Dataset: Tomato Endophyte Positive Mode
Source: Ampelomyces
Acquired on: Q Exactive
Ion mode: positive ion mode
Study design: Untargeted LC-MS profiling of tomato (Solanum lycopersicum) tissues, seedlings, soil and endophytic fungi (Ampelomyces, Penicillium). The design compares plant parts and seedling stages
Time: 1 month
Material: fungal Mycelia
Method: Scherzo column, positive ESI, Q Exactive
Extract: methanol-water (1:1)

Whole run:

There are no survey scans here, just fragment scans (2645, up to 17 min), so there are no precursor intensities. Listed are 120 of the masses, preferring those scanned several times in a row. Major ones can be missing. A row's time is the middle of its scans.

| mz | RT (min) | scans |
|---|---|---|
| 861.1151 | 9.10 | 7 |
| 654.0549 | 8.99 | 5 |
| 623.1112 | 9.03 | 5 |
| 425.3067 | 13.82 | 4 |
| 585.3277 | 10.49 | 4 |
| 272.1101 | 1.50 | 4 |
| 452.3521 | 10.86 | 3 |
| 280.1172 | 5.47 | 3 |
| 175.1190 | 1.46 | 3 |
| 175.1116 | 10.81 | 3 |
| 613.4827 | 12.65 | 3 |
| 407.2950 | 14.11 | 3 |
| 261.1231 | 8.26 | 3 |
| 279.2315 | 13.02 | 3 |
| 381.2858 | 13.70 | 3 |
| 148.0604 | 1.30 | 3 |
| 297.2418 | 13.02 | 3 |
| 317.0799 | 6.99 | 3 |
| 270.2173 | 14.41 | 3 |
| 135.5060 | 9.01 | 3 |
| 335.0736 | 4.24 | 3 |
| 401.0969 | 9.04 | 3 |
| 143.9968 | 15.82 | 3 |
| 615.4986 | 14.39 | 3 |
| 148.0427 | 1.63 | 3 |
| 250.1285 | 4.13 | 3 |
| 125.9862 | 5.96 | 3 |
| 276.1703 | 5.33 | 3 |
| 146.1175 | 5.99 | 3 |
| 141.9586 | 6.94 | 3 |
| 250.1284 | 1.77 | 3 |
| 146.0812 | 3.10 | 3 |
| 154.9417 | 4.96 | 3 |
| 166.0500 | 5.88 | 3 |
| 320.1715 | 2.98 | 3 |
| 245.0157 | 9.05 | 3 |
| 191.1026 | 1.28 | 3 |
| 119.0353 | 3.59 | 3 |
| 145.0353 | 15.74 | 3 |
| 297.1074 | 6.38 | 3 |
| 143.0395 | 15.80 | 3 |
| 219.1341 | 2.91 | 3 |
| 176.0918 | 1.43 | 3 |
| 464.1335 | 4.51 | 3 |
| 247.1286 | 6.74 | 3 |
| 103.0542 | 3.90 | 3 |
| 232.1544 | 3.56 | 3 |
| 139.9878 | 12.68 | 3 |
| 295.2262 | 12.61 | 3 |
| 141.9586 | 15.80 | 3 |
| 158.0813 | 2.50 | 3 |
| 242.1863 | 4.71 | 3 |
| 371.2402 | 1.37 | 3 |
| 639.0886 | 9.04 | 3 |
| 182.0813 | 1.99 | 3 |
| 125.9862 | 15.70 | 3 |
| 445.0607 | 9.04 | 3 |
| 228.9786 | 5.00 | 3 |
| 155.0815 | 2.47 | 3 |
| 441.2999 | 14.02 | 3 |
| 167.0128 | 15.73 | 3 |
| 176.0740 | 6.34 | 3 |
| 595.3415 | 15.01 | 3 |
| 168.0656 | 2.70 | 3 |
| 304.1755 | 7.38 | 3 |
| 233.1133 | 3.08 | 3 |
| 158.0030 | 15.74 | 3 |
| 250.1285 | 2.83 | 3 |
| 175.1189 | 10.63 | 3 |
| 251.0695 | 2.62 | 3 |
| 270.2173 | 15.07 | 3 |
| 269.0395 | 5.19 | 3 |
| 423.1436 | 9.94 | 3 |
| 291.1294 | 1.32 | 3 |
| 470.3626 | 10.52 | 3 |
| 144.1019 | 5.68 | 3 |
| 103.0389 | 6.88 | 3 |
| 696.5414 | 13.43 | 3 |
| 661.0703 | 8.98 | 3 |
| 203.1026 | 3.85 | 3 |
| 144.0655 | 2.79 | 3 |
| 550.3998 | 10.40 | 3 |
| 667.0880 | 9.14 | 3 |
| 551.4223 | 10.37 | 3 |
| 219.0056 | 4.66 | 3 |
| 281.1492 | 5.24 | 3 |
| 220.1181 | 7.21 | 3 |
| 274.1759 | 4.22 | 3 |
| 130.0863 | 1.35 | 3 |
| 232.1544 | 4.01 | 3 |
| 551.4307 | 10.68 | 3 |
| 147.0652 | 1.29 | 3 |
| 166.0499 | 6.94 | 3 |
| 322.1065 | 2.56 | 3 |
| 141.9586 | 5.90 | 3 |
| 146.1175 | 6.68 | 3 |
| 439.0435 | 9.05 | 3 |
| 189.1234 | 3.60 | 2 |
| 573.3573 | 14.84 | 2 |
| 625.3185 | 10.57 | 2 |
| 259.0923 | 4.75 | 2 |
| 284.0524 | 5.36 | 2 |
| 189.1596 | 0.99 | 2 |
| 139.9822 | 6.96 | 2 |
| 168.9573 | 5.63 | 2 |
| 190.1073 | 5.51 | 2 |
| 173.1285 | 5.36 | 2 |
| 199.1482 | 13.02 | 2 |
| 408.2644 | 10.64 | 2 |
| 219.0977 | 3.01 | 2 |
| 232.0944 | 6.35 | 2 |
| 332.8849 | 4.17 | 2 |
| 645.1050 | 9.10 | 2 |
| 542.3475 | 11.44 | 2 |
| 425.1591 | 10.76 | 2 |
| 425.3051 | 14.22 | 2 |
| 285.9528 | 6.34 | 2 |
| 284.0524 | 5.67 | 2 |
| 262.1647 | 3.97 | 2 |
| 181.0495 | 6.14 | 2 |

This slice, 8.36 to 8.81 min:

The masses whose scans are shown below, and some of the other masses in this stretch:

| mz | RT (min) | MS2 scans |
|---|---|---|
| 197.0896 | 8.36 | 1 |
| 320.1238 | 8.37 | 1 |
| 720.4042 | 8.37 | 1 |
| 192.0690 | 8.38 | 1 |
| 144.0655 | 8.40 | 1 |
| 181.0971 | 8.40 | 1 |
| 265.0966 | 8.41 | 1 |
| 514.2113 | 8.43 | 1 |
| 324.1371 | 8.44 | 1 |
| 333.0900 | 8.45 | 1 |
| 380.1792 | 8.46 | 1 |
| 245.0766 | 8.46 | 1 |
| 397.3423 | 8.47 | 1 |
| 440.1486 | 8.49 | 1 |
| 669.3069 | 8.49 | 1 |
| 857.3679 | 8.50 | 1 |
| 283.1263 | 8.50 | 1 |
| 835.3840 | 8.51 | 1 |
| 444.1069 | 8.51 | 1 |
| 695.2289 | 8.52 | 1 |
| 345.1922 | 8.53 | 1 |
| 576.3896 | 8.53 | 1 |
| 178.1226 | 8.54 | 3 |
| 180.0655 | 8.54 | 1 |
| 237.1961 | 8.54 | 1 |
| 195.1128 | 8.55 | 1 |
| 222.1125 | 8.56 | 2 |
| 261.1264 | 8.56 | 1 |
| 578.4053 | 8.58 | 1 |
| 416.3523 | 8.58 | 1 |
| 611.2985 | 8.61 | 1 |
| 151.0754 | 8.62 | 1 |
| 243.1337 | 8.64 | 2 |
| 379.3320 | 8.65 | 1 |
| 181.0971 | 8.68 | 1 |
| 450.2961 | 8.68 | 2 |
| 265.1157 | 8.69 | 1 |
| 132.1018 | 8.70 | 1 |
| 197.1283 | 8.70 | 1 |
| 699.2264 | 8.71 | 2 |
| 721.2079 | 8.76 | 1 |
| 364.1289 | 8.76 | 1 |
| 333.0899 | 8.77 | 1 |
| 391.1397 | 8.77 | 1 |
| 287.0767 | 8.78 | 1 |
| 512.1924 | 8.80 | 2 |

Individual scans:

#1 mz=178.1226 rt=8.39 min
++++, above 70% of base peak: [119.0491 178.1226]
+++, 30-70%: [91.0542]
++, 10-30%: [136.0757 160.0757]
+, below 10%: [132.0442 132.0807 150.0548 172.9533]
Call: Composition C11H16NO+; not identified further.
Candidates for C11H16NO [M]+, with the chance of each: trimethyl(phenacyl)azanium, C[N+](C)(C)CC(=O)c1ccccc1: 52%; other: 48%
Peaks: 91.0542: C7H7+; 119.0491: C8H7O+; 132.0807: C9H10N+; 136.0757: C8H10NO+; 178.1226: C11H16NO+ precursor

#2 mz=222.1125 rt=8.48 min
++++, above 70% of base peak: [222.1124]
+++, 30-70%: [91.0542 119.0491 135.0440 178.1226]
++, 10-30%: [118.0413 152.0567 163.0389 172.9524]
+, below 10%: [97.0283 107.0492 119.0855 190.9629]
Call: Composition C12H16NO3+; not identified further.
Peaks: 91.0542: C7H7+; 97.0283: C5H5O2+; 107.0492: C7H7O+; 118.0413: C8H6O+•; 119.0491: C8H7O+; 119.0855: C9H11+; 135.0440: C8H7O2+; 163.0389: C9H7O3+; 178.1226: C11H16NO+; 222.1124: C12H16NO3+ precursor

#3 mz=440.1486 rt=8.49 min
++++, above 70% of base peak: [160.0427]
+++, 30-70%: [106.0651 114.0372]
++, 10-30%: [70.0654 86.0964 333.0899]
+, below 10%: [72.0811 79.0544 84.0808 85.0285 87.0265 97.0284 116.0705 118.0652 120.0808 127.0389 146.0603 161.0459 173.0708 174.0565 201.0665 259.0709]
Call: C19H26N3O7S+; most likely C19H25N3O7S as [M+H]+. No structure assigned.
Peaks: 70.0654: C4H8N+; 72.0811: C4H10N+; 79.0544: C6H7+; 84.0808: C5H10N+; 85.0285: C4H5O2+; 86.0964: C5H12N+; 87.0265: C4H7S+; 97.0284: C5H5O2+; 106.0651: C7H8N+; 114.0372: C5H8NS+; 116.0705: C5H10NO2+; 118.0652: C8H8N+; 120.0808: C8H10N+; 127.0389: C6H7O3+; 146.0603: C9H8NO+; 160.0427: C6H10NO2S+; 173.0708: C10H9N2O+; 201.0665: C11H9N2O2+; 259.0709: C13H11N2O4+; 333.0899: C16H17N2O4S+

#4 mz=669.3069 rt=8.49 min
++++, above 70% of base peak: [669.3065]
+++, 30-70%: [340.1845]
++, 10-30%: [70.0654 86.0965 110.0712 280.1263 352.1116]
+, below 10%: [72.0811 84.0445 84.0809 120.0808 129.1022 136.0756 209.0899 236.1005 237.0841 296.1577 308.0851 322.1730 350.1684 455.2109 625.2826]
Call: By mass alone: 136.0756 C8H10NO+, 129.1022 C6H13N2O+, 120.0808 C8H10N+, 110.0712 C5H8N3+, 86.0965 C5H12N+, 84.0809 C5H10N+, 84.0445 C4H6NO+, 72.0811 C4H10N+, 70.0654 C4H8N+. Commonly read as 110.0712 (histidine immonium), 86.0965 (leucine or isoleucine immonium), 84.0809 (lysine or pipecolate immonium), though other structures fit. No confident formula. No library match.

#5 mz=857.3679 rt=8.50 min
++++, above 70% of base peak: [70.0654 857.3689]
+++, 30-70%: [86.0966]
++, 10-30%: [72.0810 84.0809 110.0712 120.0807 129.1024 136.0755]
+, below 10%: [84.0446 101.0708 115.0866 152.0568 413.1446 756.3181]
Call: By mass alone: 129.1024 C6H13N2O+, 120.0807 C8H10N+, 115.0866 C5H11N2O+, 110.0712 C5H8N3+, 101.0708 C4H9N2O+, 86.0966 C5H12N+, 84.0809 C5H10N+, 84.0446 C4H6NO+, 72.0810 C4H10N+, 70.0654 C4H8N+. Commonly read as 86.0966 (leucine or isoleucine immonium), 84.0809 (lysine or pipecolate immonium), 70.0654 (proline immonium), though other structures fit. No confident formula. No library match.

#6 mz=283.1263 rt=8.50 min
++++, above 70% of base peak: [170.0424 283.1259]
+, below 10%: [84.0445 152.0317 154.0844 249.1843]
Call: C11H20N2NaO5+; most likely C11H20N2O5 as [M+Na]+. No structure assigned.
Candidates for C11H20N2O5 [M+Na]+, with the chance of each: Isoleucylglutamate, CCC(C)C(N)C(=O)NC(CCC(=O)O)C(=O)O: 7%; Leu-Glu, CC(C)CC(N)C(=O)NC(CCC(=O)O)C(=O)O: 4%; other: 89%
Peaks: 84.0445: C4H6NO+; 152.0317: C5H7NNaO3+; 154.0844: C6H13NNaO2+; 170.0424: C5H9NNaO4+; 283.1259: C11H20N2NaO5+ precursor

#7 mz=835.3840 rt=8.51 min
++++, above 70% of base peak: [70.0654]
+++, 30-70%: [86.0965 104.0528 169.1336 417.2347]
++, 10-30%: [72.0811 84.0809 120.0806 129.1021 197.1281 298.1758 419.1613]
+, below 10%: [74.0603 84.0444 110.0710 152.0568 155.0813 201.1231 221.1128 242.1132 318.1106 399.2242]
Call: By mass alone: 169.1336 C9H17N2O+, 120.0806 C8H10N+, 110.0710 C5H8N3+, 86.0965 C5H12N+, 84.0809 C5H10N+, 84.0444 C4H6NO+, 74.0603 C3H8NO+, 72.0811 C4H10N+, 70.0654 C4H8N+. Commonly read as 86.0965 (leucine or isoleucine immonium), 70.0654 (proline immonium), though other structures fit. No confident formula. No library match.

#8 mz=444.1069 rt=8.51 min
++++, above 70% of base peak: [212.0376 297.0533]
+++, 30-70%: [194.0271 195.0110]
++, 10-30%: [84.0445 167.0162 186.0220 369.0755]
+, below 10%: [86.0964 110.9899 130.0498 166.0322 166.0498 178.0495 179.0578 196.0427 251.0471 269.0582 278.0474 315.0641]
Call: C17H22N3O9S+; most likely C17H21N3O9S as [M+H]+. No structure assigned. Class: Carboxylic acids and derivatives.
Peaks: 84.0445: C4H6NO+; 86.0964: C5H12N+; 110.9899: C5H3OS+; 130.0498: C5H8NO3+; 166.0322: C8H8NOS+; 166.0498: C8H8NO3+; 167.0162: C8H7O2S+; 178.0495: C9H8NO3+; 186.0220: C7H8NO3S+; 194.0271: C9H8NO2S+; 195.0110: C9H7O3S+; 196.0427: C9H10NO2S+; 212.0376: C9H10NO3S+; 269.0582: C11H13N2O4S+; 278.0474: C13H12NO4S+; 297.0533: C12H13N2O5S+; 315.0641: C12H15N2O6S+; 369.0755: C15H17N2O7S+

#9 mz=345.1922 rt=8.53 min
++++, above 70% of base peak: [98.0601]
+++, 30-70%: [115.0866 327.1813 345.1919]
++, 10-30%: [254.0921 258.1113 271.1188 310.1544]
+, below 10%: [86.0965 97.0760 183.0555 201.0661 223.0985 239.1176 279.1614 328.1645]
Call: Tentative composition C18H25N4O3+.
Peaks: 86.0965: C5H12N+; 97.0760: C5H9N2+; 98.0601: C5H8NO+; 115.0866: C5H11N2O+; 183.0555: C11H7N2O+; 201.0661: C11H9N2O2+; 239.1176: C15H15N2O+; 258.1113: C13H14N4O2+•; 271.1188: C14H15N4O2+; 279.1614: C17H19N4+; 310.1544: C18H20N3O2+; 327.1813: C18H23N4O2+; 328.1645: C18H22N3O3+; 345.1919: C18H25N4O3+ precursor

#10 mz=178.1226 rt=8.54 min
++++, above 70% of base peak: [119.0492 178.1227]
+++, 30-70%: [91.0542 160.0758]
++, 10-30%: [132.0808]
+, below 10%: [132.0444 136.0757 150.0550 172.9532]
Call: Composition C11H16NO+; not identified further.
Candidates for C11H16NO [M]+, with the chance of each: trimethyl(phenacyl)azanium, C[N+](C)(C)CC(=O)c1ccccc1: 19%; [(E)-2-(4-hydroxyphenyl)ethenyl]-trimethylazanium, C[N+](C)(C)C=Cc1ccc(O)cc1: 6%; trimethyl-(4-methylbenzoyl)azanium, Cc1ccc(C(=O)[N+](C)(C)C)cc1: 6%; (2-formylphenyl)methyl-trimethylazanium, C[N+](C)(C)Cc1ccccc1C=O: 4%; other: 65%
Peaks: 91.0542: C7H7+; 119.0492: C8H7O+; 132.0808: C9H10N+; 136.0757: C8H10NO+; 178.1227: C11H16NO+ precursor

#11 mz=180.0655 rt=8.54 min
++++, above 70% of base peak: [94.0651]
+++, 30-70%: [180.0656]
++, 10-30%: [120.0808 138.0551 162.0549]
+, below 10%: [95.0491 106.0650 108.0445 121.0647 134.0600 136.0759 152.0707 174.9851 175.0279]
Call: Level 3: C9H9NO3 | [M+H]+ | 4-Acetamidobenzoic acid or isomer | CC(=O)Nc1ccc(C(=O)O)cc1.
Peaks: 94.0651: C6H8N+; 134.0600: C8H8NO+; 136.0759: C8H10NO+; 138.0551: C7H8NO2+; 162.0549: C9H8NO2+; 180.0656: C9H10NO3+ precursor

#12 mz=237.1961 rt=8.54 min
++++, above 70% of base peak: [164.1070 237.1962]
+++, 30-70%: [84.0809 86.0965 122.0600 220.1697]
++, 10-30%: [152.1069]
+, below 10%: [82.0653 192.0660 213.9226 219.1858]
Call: C14H25N2O+; most likely C14H24N2O as [M+H]+. No structure assigned.
Peaks: 82.0653: C5H8N+; 84.0809: C5H10N+; 86.0965: C5H12N+; 122.0600: C7H8NO+; 152.1069: C9H14NO+; 164.1070: C10H14NO+; 219.1858: C14H23N2+; 220.1697: C14H22NO+; 237.1962: C14H25N2O+ precursor

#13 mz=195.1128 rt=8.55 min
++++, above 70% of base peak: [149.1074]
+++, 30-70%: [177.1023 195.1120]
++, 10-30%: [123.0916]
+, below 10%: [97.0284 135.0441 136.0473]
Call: Composition C10H15N2O2+; not identified further.
Candidates for C10H14N2O2 [M+H]+, with the chance of each: 3-ethyl-4-(1H-imidazol-5-ylmethyl)oxolan-2-one, CCC1C(=O)OCC1Cc1cnc[nH]1: 11%; Laccarin, CC(O)=C1C(O)=NC2C1=NCCC2C: 7%; 3-(4,5,6,7-tetrahydro-1H-benzimidazol-2-yl)propanoic acid, O=C(O)CCc1nc2c([nH]1)CCCC2: 4%; other: 78%
Peaks: 97.0284: C5H5O2+; 123.0916: C7H11N2+; 135.0441: C8H7O2+; 149.1074: C9H13N2+; 177.1023: C10H13N2O+; 195.1120: C10H15N2O2+ precursor

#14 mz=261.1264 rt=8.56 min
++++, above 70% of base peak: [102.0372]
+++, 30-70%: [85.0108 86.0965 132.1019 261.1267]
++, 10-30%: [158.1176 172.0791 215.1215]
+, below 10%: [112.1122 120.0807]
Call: C11H21N2O3S+; most likely C11H20N2O3S as [M+H]+. No structure assigned. Class: Carboxylic acids and derivatives.
Peaks: 85.0108: C4H5S+; 86.0965: C5H12N+; 102.0372: C4H8NS+; 112.1122: C7H14N+; 120.0807: C8H10N+; 132.1019: C6H14NO2+; 158.1176: C8H16NO2+; 172.0791: C8H14NOS+; 215.1215: C10H19N2OS+; 261.1267: C11H21N2O3S+ precursor

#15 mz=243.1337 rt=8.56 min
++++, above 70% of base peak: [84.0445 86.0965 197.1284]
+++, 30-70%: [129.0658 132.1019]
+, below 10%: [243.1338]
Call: C11H19N2O4+; most likely C11H18N2O4 as [M+H]+. No structure assigned. Class: Carboxylic acids and derivatives.
Candidates for C11H18N2O4 [M+H]+, with the chance of each: 3-(5-butan-2-yl-3,6-dioxopiperazin-2-yl)propanoic acid, CCC(C)C1NC(=O)C(CCC(=O)O)NC1=O: 4%; PyroglutamylIsoleucine, CCC(C)C(NC(=O)C1CCC(=O)N1)C(=O)O: 4%; Pyroglutamylleucine, CC(C)CC(NC(=O)C1CCC(=O)N1)C(=O)O: 4%; other: 88%
Peaks: 84.0445: C4H6NO+; 86.0965: C5H12N+; 129.0658: C5H9N2O2+; 132.1019: C6H14NO2+; 197.1284: C10H17N2O2+; 243.1338: C11H19N2O4+ precursor

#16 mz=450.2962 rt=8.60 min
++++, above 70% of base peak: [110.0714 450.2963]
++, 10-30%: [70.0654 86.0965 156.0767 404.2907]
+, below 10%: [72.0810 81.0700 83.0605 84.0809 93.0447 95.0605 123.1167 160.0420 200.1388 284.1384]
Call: Tentative composition C24H40N3O5+.
Peaks: 70.0654: C4H8N+; 72.0810: C4H10N+; 81.0700: C6H9+; 83.0605: C4H7N2+; 84.0809: C5H10N+; 86.0965: C5H12N+; 93.0447: C5H5N2+; 95.0605: C5H7N2+; 110.0714: C5H8N3+; 123.1167: C9H15+; 156.0767: C6H10N3O2+; 200.1388: C9H18N3O2+; 404.2907: C23H38N3O3+; 450.2963: C24H40N3O5+ precursor

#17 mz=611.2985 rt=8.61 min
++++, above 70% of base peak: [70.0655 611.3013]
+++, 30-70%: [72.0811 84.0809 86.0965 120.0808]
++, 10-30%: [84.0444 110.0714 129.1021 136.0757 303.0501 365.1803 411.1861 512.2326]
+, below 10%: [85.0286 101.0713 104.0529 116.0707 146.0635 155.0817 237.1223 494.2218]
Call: By mass alone: 155.0817 C7H11N2O2+, 136.0757 C8H10NO+, 120.0808 C8H10N+, 110.0714 C5H8N3+, 101.0713 C4H9N2O+, 86.0965 C5H12N+, 84.0809 C5H10N+, 84.0444 C4H6NO+, 72.0811 C4H10N+, 70.0655 C4H8N+. Commonly read as 120.0808 (phenylalanine immonium), 86.0965 (leucine or isoleucine immonium), 84.0809 (lysine or pipecolate immonium), though other structures fit. No confident formula. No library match.

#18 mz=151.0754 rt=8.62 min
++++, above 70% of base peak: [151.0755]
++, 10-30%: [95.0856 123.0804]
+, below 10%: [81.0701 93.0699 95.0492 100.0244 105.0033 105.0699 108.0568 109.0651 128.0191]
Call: Composition C9H11O2+; not identified further.
Candidates for C9H10O2 [M+H]+, with the chance of each: 2-Ethyl-4-(2-furanyl)-2-propenal, CCC(C=O)=Cc1ccco1: 12%; 2-methyl-3-(3-methylfuran-2-yl)prop-2-enal, CC(C=O)=Cc1occc1C: 6%; other: 82%
Peaks: 81.0701: C6H9+; 93.0699: C7H9+; 95.0492: C6H7O+; 95.0856: C7H11+; 105.0699: C8H9+; 109.0651: C7H9O+; 123.0804: C8H11O+; 151.0755: C9H11O2+ precursor

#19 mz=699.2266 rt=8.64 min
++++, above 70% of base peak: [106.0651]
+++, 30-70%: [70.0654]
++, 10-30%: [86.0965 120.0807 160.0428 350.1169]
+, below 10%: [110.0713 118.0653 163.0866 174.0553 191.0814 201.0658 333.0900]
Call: Composition C32H39N6O8S2+; not identified further.
Peaks: 70.0654: C4H8N+; 86.0965: C5H12N+; 106.0651: C7H8N+; 110.0713: C5H8N3+; 118.0653: C8H8N+; 120.0807: C8H10N+; 160.0428: C6H10NO2S+; 163.0866: C9H11N2O+; 174.0553: C10H8NO2+; 191.0814: C10H11N2O2+

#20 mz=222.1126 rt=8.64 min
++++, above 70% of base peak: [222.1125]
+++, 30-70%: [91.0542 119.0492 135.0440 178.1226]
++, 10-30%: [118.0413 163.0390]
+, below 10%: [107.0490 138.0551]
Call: Composition C12H16NO3+; not identified further.
Peaks: 91.0542: C7H7+; 107.0490: C7H7O+; 118.0413: C8H6O+•; 119.0492: C8H7O+; 135.0440: C8H7O2+; 138.0551: C7H8NO2+; 163.0390: C9H7O3+; 178.1226: C11H16NO+; 222.1125: C12H16NO3+ precursor

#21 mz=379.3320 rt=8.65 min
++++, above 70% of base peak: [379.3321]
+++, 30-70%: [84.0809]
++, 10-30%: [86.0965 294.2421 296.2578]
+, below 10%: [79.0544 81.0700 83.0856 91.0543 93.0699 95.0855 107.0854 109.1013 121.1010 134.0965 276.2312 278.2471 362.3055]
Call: Composition C23H43N2O2+; not identified further.
Peaks: 79.0544: C6H7+; 81.0700: C6H9+; 83.0856: C6H11+; 84.0809: C5H10N+; 86.0965: C5H12N+; 91.0543: C7H7+; 93.0699: C7H9+; 95.0855: C7H11+; 107.0854: C8H11+; 109.1013: C8H13+; 121.1010: C9H13+; 134.0965: C9H12N+; 276.2312: C18H30NO+; 278.2471: C18H32NO+; 294.2421: C18H32NO2+; 296.2578: C18H34NO2+; 362.3055: C23H40NO2+; 379.3321: C23H43N2O2+ precursor

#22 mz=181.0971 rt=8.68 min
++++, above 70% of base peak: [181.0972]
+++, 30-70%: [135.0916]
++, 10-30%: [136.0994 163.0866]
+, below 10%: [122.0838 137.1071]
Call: Composition C9H13N2O2+; not identified further.
Peaks: 135.0916: C8H11N2+; 136.0994: C8H12N2+•; 137.1071: C8H13N2+; 163.0866: C9H11N2O+; 181.0972: C9H13N2O2+ precursor

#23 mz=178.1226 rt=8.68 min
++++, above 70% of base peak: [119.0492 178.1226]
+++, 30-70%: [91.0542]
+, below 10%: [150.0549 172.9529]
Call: Composition C11H16NO+; not identified further.
Candidates for C11H16NO [M]+, with the chance of each: [(E)-2-(4-hydroxyphenyl)ethenyl]-trimethylazanium, C[N+](C)(C)C=Cc1ccc(O)cc1: 12%; trimethyl(phenacyl)azanium, C[N+](C)(C)CC(=O)c1ccccc1: 10%; trimethyl-(4-methylbenzoyl)azanium, Cc1ccc(C(=O)[N+](C)(C)C)cc1: 6%; (2-formylphenyl)methyl-trimethylazanium, C[N+](C)(C)Cc1ccccc1C=O: 5%; other: 67%
Peaks: 91.0542: C7H7+; 119.0492: C8H7O+; 178.1226: C11H16NO+ precursor

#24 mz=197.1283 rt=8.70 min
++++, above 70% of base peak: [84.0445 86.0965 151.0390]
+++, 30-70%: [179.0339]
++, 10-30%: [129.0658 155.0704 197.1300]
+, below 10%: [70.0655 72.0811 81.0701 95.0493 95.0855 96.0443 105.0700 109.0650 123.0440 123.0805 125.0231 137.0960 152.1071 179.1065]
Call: Tentative composition C10H17N2O2+. Possibly formed in the source.
Peaks: 70.0655: C4H8N+; 72.0811: C4H10N+; 81.0701: C6H9+; 84.0445: C4H6NO+; 86.0965: C5H12N+; 95.0493: C6H7O+; 95.0855: C7H11+; 96.0443: C5H6NO+; 105.0700: C8H9+; 109.0650: C7H9O+; 123.0440: C7H7O2+; 123.0805: C8H11O+; 129.0658: C5H9N2O2+; 137.0960: C9H13O+; 152.1071: C9H14NO+; 197.1300: C10H17N2O2+ precursor

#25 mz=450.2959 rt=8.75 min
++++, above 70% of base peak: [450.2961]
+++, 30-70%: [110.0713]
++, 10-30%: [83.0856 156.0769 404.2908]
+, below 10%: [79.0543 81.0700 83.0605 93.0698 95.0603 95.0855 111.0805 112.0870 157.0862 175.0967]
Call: C24H40N3O5+; most likely C24H39N3O5 as [M+H]+. No structure assigned. Class: Carboxylic acids and derivatives.
Peaks: 79.0543: C6H7+; 81.0700: C6H9+; 83.0605: C4H7N2+; 83.0856: C6H11+; 93.0698: C7H9+; 95.0603: C5H7N2+; 95.0855: C7H11+; 110.0713: C5H8N3+; 111.0805: C7H11O+; 112.0870: C5H10N3+; 156.0769: C6H10N3O2+; 157.0862: C8H13O3+; 175.0967: C8H15O4+; 404.2908: C23H38N3O3+; 450.2961: C24H40N3O5+ precursor

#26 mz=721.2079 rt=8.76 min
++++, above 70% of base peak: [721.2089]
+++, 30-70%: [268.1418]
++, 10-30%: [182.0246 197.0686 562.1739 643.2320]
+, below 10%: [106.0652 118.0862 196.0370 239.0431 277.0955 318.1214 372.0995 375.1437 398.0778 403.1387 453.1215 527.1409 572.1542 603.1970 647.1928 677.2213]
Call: [M+Na]+ of C32H38N6O8S2; probably CC1(C)SC(C(NC(=O)C(N)c2ccccc2)C(=O)NC(C(=O)NC2C(=O)N3C2SC(C)(C)C3C(=O)O)c2ccccc2)NC1C(=O)O or a near isomer. Class: Peptidomimetics.
Peaks: 106.0652: C7H8N+; 118.0862: C5H12NO2+; 196.0370: C10H7NNaO2+; 197.0686: C10H10N2NaO+; 643.2320: C31H36N6NaO6S+; 677.2213: C31H38N6NaO6S2+; 721.2089: C32H38N6NaO8S2+ precursor

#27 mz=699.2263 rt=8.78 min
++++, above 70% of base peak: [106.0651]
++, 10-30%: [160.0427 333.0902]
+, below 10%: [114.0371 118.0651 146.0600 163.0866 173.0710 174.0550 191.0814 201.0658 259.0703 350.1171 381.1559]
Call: Appears at about the same time as scan 26, and together they fit one molecule, C32H38N6O8S2, as [M+Na]+ there and [M+H]+ here. The ion is then C32H39N6O8S2+.
Candidates, with the chance of each: CC1(C)SC(C(NC(=O)C(N)c2ccccc2)C(=O)NC(C(=O)NC2C(=O)N3C2SC(C)(C)C3C(=O)O)c2ccccc2)NC1C(=O)O as [M+H]+: 47%; Ampicillin, CC1(C)SC2C(NC(=O)C(N)c3ccccc3)C(=O)N2C1C(=O)O as [2M+H]+: 20%; other: 33%
Peaks: 106.0651: C7H8N+; 114.0371: C5H8NS+; 118.0651: C8H8N+; 146.0600: C9H8NO+; 160.0427: C6H10NO2S+; 163.0866: C9H11N2O+; 173.0710: C10H9N2O+; 174.0550: C10H8NO2+; 191.0814: C10H11N2O2+

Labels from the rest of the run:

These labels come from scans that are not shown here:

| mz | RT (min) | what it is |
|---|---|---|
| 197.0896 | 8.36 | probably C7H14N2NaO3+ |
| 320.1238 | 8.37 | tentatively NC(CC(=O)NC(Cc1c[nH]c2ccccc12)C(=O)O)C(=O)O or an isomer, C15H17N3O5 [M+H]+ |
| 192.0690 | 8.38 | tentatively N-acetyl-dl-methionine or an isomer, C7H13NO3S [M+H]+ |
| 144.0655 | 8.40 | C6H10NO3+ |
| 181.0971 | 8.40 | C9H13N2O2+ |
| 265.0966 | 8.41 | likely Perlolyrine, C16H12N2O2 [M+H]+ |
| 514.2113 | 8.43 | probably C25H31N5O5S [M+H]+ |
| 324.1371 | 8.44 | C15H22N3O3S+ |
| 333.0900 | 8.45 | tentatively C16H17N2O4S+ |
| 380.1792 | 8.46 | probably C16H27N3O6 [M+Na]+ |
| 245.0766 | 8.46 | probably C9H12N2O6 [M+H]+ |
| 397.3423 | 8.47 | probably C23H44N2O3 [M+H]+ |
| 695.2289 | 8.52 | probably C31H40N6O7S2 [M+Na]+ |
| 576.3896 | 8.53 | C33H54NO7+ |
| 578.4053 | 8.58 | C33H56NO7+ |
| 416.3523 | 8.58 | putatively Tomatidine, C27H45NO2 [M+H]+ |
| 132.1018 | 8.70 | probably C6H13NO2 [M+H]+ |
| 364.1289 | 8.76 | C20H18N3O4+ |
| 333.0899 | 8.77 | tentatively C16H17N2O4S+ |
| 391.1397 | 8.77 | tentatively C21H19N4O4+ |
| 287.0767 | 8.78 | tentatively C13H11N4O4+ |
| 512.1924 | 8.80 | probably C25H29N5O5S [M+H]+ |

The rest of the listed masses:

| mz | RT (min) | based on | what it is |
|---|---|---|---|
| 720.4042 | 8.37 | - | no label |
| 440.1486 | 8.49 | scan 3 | probably C19H25N3O7S [M+H]+ |
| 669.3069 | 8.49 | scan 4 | no label |
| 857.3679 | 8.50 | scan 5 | no label |
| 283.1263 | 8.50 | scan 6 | probably C11H20N2O5 [M+Na]+ |
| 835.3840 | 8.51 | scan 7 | no label |
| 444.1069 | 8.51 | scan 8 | probably C17H21N3O9S [M+H]+ |
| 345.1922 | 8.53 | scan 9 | tentatively C18H25N4O3+ |
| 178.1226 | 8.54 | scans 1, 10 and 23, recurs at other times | C11H16NO+ (perhaps background, or a peak's tail) |
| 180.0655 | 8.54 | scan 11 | tentatively 4-Acetamidobenzoic acid or an isomer, C9H9NO3 [M+H]+ |
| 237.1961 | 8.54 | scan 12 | probably C14H24N2O [M+H]+ |
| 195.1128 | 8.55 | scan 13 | C10H15N2O2+ |
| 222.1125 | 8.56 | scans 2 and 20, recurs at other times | C12H16NO3+ (perhaps background, or a peak's tail) |
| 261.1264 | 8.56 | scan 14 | probably C11H20N2O3S [M+H]+ |
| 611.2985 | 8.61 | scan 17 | no label |
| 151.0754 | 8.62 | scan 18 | C9H11O2+ |
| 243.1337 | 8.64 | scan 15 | probably C11H18N2O4 [M+H]+ |
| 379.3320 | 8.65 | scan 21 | C23H43N2O2+ |
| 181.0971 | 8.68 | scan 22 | C9H13N2O2+ |
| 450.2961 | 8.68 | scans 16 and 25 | probably C24H39N3O5 [M+H]+ |
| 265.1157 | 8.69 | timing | probably [M+Na]+ of the molecule that gives 243.1337 (C11H18N2O4) |
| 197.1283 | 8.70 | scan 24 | tentatively C10H17N2O2+ |
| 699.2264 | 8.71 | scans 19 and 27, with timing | probably [M+H]+ of the molecule that gives 721.2079 (C32H38N6O8S2) |
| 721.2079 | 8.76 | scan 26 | likely CC1(C)SC(C(NC(=O)C(N)c2ccccc2)C(=O)NC(C(=O)NC2C(=O)N3C2SC(C)(C)C3C(=O)O)c2ccccc2)NC1C(=O)O or an isomer, C32H38N6O8S2 [M+Na]+ |

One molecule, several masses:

- At 8.64 min, 2 masses probably come from one molecule, C11H18N2O4: 243.1337 [M+H]+ and 265.1157 [M+Na]+.
- At 8.76 min, 2 masses probably come from one molecule, likely CC1(C)SC(C(NC(=O)C(N)c2ccccc2)C(=O)NC(C(=O)NC2C(=O)N3C2SC(C)(C)C3C(=O)O)c2ccccc2)NC1C(=O)O or an isomer (C32H38N6O8S2): 721.2079 [M+Na]+ and 699.2264 [M+H]+.